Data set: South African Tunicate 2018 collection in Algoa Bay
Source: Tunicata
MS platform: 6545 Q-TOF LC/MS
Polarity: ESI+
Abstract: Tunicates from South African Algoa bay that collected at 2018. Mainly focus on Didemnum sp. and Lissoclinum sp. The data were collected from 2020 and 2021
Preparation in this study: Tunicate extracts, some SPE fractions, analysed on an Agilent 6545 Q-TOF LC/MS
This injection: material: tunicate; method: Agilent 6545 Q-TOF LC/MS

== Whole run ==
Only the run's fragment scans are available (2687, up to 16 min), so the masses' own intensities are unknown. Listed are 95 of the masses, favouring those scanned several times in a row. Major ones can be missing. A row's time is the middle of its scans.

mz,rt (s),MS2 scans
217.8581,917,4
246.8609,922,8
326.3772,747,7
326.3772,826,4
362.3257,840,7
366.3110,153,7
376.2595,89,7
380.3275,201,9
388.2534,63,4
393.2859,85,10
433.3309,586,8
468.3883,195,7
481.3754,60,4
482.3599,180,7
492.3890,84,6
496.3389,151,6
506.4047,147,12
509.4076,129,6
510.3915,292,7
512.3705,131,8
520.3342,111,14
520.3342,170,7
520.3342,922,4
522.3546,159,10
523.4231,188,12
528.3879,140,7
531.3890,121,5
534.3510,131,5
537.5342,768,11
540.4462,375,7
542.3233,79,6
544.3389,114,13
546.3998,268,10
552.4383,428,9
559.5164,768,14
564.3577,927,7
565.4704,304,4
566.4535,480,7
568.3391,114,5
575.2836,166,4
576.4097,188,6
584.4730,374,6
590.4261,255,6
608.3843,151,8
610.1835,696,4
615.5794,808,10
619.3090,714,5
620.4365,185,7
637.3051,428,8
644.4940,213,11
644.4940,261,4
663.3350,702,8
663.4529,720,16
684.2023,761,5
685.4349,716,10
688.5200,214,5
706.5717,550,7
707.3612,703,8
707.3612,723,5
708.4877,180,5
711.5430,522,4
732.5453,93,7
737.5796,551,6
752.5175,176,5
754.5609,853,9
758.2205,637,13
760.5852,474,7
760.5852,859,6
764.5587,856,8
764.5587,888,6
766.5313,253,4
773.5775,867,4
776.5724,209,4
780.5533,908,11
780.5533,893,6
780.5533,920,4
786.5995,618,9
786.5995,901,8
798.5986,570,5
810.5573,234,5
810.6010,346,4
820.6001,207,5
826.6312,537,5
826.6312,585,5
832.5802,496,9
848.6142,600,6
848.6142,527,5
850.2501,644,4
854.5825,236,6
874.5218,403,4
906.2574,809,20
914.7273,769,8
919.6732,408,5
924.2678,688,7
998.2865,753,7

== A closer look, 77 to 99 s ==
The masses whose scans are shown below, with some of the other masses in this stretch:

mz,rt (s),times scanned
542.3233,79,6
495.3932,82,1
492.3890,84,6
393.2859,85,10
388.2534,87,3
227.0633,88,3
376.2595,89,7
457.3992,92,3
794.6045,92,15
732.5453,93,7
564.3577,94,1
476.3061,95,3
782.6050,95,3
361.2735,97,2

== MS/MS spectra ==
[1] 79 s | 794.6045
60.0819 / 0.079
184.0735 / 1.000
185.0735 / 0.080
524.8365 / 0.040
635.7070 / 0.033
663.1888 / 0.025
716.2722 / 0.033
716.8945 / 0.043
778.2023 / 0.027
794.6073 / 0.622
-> Level 3: PC O-38:5 | C46H84NO7P | [M+H]+. Only the total of carbons and double bonds is known.

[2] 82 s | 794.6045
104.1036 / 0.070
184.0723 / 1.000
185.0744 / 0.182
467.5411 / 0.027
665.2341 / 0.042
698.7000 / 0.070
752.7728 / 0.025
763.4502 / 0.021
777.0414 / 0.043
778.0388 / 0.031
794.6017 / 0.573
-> Lipid: PC O-38:5 (C46H84NO7P, [M+H]+). Sum composition; the individual chains are not resolved.

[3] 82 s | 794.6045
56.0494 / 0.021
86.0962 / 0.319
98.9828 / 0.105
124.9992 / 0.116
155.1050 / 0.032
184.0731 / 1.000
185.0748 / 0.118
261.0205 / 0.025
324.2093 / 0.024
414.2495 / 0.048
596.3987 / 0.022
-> [M+H]+ of PC O-38:5, C46H84NO7P (rule-based lipid annotation). Sum composition; the individual chains are not resolved.
Fragment ions: 86.0962 = C5H12N+ | 124.9992 = C2H6O4P+

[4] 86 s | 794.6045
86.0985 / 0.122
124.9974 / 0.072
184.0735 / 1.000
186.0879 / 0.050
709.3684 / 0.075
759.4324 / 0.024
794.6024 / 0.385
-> ether phosphatidylcholine; PC O-38:5; C46H84NO7P; [M+H]+. Only the total of carbons and double bonds is known.
Fragment ions: 186.0879 = C5H17NO4P+ | 794.6024 = C46H85NO7P+ precursor

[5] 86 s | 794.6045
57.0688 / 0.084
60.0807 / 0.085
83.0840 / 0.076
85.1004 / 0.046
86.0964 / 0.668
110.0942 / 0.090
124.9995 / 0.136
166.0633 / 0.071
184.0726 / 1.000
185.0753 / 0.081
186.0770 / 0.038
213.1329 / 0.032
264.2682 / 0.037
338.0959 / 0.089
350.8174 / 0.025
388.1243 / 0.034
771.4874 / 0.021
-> Level 3: PC O-38:5 | C46H84NO7P | [M+H]+.
Fragment ions: 60.0807 = C3H10N+ | 85.1004 = C6H13+ | 86.0964 = C5H12N+ | 124.9995 = C2H6O4P+ | 166.0633 = C5H13NO3P+

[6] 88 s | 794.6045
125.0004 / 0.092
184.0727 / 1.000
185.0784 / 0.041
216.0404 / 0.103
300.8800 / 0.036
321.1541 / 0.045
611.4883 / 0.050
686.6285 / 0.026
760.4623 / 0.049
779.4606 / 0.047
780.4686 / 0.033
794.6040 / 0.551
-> ether phosphatidylcholine; PC O-38:5; C46H84NO7P; [M+H]+.
Fragment ions: 125.0004 = C2H6O4P+ | 794.6040 = C46H85NO7P+ precursor

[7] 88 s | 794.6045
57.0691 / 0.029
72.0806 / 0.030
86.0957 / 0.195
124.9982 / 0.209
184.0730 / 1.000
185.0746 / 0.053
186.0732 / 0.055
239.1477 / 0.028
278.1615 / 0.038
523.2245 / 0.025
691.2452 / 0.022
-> [M+H]+ of PC O-38:5, C46H84NO7P (rule-based lipid annotation). Only the total of carbons and double bonds is known.
Fragment ions: 86.0957 = C5H12N+

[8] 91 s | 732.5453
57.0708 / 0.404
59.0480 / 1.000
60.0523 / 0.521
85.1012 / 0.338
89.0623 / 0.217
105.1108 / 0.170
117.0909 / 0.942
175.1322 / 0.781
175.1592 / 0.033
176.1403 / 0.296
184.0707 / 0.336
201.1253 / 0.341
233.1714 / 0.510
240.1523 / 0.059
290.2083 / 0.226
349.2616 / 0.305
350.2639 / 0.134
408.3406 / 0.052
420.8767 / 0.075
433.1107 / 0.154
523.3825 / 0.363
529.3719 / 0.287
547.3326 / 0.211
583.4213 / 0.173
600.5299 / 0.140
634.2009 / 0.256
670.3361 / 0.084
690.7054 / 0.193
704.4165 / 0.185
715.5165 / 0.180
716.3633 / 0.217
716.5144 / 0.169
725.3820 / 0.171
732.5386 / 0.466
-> Losses from the precursor: NH3 to 715.5165. Low-mass fragments fit 85.1012 C6H13+. No confident formula. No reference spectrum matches.

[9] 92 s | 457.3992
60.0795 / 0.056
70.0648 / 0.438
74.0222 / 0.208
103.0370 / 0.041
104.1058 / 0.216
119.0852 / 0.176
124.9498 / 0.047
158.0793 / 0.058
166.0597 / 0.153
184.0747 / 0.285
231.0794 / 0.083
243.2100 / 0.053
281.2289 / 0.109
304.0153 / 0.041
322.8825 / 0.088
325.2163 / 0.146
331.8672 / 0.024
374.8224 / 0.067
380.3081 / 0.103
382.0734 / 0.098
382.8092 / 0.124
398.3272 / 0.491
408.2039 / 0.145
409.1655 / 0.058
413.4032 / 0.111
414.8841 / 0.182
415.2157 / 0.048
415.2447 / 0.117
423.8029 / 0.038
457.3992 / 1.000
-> Losses from the precursor: C3H9N to 398.3272. Low-mass fragments fit 119.0852 C9H11+, 70.0648 C4H8N+. Ranked ion formulas (unconfirmed): C26H53N2O4+, score 0.22. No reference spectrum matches.

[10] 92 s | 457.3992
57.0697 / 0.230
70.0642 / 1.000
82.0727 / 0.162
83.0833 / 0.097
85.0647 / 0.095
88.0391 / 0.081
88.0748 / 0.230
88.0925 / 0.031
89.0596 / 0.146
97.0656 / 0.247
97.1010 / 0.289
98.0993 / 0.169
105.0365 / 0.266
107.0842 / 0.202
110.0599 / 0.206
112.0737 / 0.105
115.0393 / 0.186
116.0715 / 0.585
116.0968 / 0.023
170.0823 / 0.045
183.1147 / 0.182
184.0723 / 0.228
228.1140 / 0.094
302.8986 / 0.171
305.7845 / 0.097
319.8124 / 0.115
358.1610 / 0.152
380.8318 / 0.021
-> Low-mass fragments fit 115.0393 C5H7O3+, 97.1010 C7H13+, 97.0656 C6H9O+, 89.0596 C4H9O2+, 88.0748 C4H10NO+, 88.0391 C3H6NO2+, 70.0642 C4H8N+, 57.0697 C4H9+. No confident formula. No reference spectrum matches.

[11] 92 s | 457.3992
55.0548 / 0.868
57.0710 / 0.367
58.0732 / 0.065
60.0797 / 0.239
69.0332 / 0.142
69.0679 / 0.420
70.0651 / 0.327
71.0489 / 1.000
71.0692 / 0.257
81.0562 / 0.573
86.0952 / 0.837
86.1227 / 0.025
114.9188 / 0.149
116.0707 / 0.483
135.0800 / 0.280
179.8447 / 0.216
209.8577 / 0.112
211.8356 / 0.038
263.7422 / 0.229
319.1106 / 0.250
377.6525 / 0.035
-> Low-mass fragments fit 116.0707 C5H10NO2+, 70.0651 C4H8N+, 55.0548 C4H7+. No confident formula. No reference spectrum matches.

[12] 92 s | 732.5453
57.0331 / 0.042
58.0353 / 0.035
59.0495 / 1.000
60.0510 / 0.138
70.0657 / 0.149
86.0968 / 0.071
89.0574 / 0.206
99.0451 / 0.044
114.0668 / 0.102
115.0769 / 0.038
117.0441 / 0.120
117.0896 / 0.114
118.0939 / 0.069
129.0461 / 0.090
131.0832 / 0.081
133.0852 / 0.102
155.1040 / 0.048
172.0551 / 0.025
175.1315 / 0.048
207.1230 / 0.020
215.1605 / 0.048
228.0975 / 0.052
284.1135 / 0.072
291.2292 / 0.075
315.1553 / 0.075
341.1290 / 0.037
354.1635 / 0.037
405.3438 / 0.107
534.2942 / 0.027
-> [M+NH4]+ of C36H74O13, probably PPG (12), CC(O)COC(C)COC(C)COC(C)COC(C)COC(C)COC(C)COC(C)COC(C)COC(C)COC(C)COC(C)CO. Likely class: Organooxygen compounds.
Fragment ions: 57.0331 = C3H5O+ | 59.0495 = C3H7O+ | 133.0852 = C6H13O3+ | 284.1135 = C13H18NO6+
Candidates for C36H74O13 [M+NH4]+, with the chance of each: PPG (12), CC(O)COC(C)COC(C)COC(C)COC(C)COC(C)COC(C)COC(C)COC(C)COC(C)COC(C)COC(C)CO, p=85% | something else, p=15%

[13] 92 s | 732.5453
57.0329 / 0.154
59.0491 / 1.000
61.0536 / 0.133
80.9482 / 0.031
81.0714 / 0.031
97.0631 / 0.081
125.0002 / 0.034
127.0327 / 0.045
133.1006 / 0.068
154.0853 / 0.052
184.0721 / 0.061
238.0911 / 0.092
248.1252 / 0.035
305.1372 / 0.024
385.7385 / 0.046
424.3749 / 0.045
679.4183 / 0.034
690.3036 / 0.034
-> Tentatively PPG (12), CC(O)COC(C)COC(C)COC(C)COC(C)COC(C)COC(C)COC(C)COC(C)COC(C)COC(C)COC(C)CO (C36H74O13, [M+NH4]+). This scan alone may not settle the call.
Fragment ions: 57.0329 = C3H5O+ | 59.0491 = C3H7O+ | 133.1006 = C10H13+ | 154.0853 = C8H12NO2+ | 238.0911 = C8H16NO7+
Candidates for C36H74O13 [M+NH4]+, with the chance of each: PPG (12), CC(O)COC(C)COC(C)COC(C)COC(C)COC(C)COC(C)COC(C)COC(C)COC(C)COC(C)COC(C)CO, p=50% | something else, p=50%

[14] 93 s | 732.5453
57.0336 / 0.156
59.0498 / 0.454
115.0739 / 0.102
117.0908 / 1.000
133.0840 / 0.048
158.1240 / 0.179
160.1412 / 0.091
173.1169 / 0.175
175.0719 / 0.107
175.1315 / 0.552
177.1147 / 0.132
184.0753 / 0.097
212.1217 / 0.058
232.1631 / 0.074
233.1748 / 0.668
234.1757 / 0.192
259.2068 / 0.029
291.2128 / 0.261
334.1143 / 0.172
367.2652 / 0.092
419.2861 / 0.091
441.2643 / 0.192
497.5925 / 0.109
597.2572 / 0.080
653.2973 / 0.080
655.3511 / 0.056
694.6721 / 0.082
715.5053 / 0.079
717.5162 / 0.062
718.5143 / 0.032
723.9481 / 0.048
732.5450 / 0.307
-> Tentatively PPG (12), CC(O)COC(C)COC(C)COC(C)COC(C)COC(C)COC(C)COC(C)COC(C)COC(C)COC(C)COC(C)CO (C36H74O13, [M+NH4]+). Likely class: Organooxygen compounds.
Fragment ions: 57.0336 = C3H5O+ | 59.0498 = C3H7O+ | 117.0908 = C6H13O2+ | 173.1169 = C9H17O3+ | 177.1147 = C11H15NO+• | 233.1748 = C12H25O4+ | 732.5450 = C36H78NO13+ precursor
Candidates for C36H74O13 [M+NH4]+, with the chance of each: PPG (12), CC(O)COC(C)COC(C)COC(C)COC(C)COC(C)COC(C)COC(C)COC(C)COC(C)COC(C)COC(C)CO, p=54% | something else, p=46%

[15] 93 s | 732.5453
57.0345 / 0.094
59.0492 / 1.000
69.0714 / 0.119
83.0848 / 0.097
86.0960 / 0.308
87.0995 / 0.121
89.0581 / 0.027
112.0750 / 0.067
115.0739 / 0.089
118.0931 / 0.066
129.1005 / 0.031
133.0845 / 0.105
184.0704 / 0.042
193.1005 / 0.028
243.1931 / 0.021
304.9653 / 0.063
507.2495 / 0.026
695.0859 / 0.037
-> Best ion formula, uncertain: C36H78NO13+. Likely class: Organooxygen compounds.
Fragment ions: 59.0492 = C3H7O+ | 83.0848 = C6H11+

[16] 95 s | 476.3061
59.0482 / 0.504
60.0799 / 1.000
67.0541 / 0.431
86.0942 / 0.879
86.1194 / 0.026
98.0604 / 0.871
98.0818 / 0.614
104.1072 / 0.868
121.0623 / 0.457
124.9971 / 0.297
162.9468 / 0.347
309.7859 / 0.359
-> The ion is C20H46NO11+. Likely class: Organooxygen compounds. This scan alone may not settle the call.
Fragment ions: 59.0482 = C3H7O+ | 67.0541 = C5H7+

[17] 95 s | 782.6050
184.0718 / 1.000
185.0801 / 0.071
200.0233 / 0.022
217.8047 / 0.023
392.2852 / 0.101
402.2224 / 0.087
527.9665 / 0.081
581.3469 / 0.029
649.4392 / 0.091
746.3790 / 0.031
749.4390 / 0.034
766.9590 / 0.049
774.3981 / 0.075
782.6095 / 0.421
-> Best ion formula, uncertain: C45H85NO7P+.

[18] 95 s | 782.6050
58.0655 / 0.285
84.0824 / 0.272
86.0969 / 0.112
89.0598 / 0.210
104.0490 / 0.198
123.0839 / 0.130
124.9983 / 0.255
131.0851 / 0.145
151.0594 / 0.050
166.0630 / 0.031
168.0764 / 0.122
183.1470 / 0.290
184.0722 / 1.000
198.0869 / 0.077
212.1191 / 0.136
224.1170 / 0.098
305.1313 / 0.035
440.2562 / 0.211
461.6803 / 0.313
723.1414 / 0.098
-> Best ion formula, uncertain: C45H85NO7P+. Likely class: Glycerophospholipids.
Fragment ions: 58.0655 = C3H8N+ | 86.0969 = C5H12N+ | 104.0490 = C7H6N+ | 131.0851 = C10H11+ | 440.2562 = C23H39NO5P+

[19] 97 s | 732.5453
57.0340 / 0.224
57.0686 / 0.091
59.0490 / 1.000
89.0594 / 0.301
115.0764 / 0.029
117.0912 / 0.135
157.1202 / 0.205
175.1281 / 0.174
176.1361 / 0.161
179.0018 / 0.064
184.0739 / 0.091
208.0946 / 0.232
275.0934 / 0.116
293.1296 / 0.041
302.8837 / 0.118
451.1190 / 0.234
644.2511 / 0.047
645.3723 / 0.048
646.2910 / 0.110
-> [M+NH4]+ of C36H74O13, probably PPG (12), CC(O)COC(C)COC(C)COC(C)COC(C)COC(C)COC(C)COC(C)COC(C)COC(C)COC(C)COC(C)CO. Likely class: Organooxygen compounds.
Fragment ions: 57.0340 = C3H5O+ | 59.0490 = C3H7O+ | 89.0594 = C4H9O2+ (*COC(C)CO) | 117.0912 = C6H13O2+
Candidates for C36H74O13 [M+NH4]+, with the chance of each: PPG (12), CC(O)COC(C)COC(C)COC(C)COC(C)COC(C)COC(C)COC(C)COC(C)COC(C)COC(C)COC(C)CO, p=87% | something else, p=13%

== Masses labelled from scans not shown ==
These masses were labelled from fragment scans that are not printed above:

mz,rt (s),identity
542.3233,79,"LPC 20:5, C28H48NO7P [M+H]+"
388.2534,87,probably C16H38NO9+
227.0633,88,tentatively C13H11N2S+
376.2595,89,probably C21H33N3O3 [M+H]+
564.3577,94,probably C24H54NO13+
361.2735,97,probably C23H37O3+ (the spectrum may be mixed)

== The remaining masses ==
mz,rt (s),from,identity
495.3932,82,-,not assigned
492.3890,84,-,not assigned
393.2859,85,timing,probably [M+NH4]+ of the molecule that gives 376.2595 (C21H33N3O3)
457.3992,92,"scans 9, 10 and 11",not assigned
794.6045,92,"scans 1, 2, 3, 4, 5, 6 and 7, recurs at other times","PC O-38:5, C46H84NO7P [M+H]+ (perhaps background, or a peak's tail)"
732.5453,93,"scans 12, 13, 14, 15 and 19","likely PPG (12), C36H74O13 [M+NH4]+, usually a lab contaminant"
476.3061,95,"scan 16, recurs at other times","probably C20H46NO11+ (perhaps background, or a peak's tail)"
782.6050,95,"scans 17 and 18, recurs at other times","tentatively C45H85NO7P+ (perhaps background, or a peak's tail)"

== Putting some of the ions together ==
- At 89 s, 2 masses probably come from one molecule, C21H33N3O3: 376.2595 [M+H]+ and 393.2859 [M+NH4]+.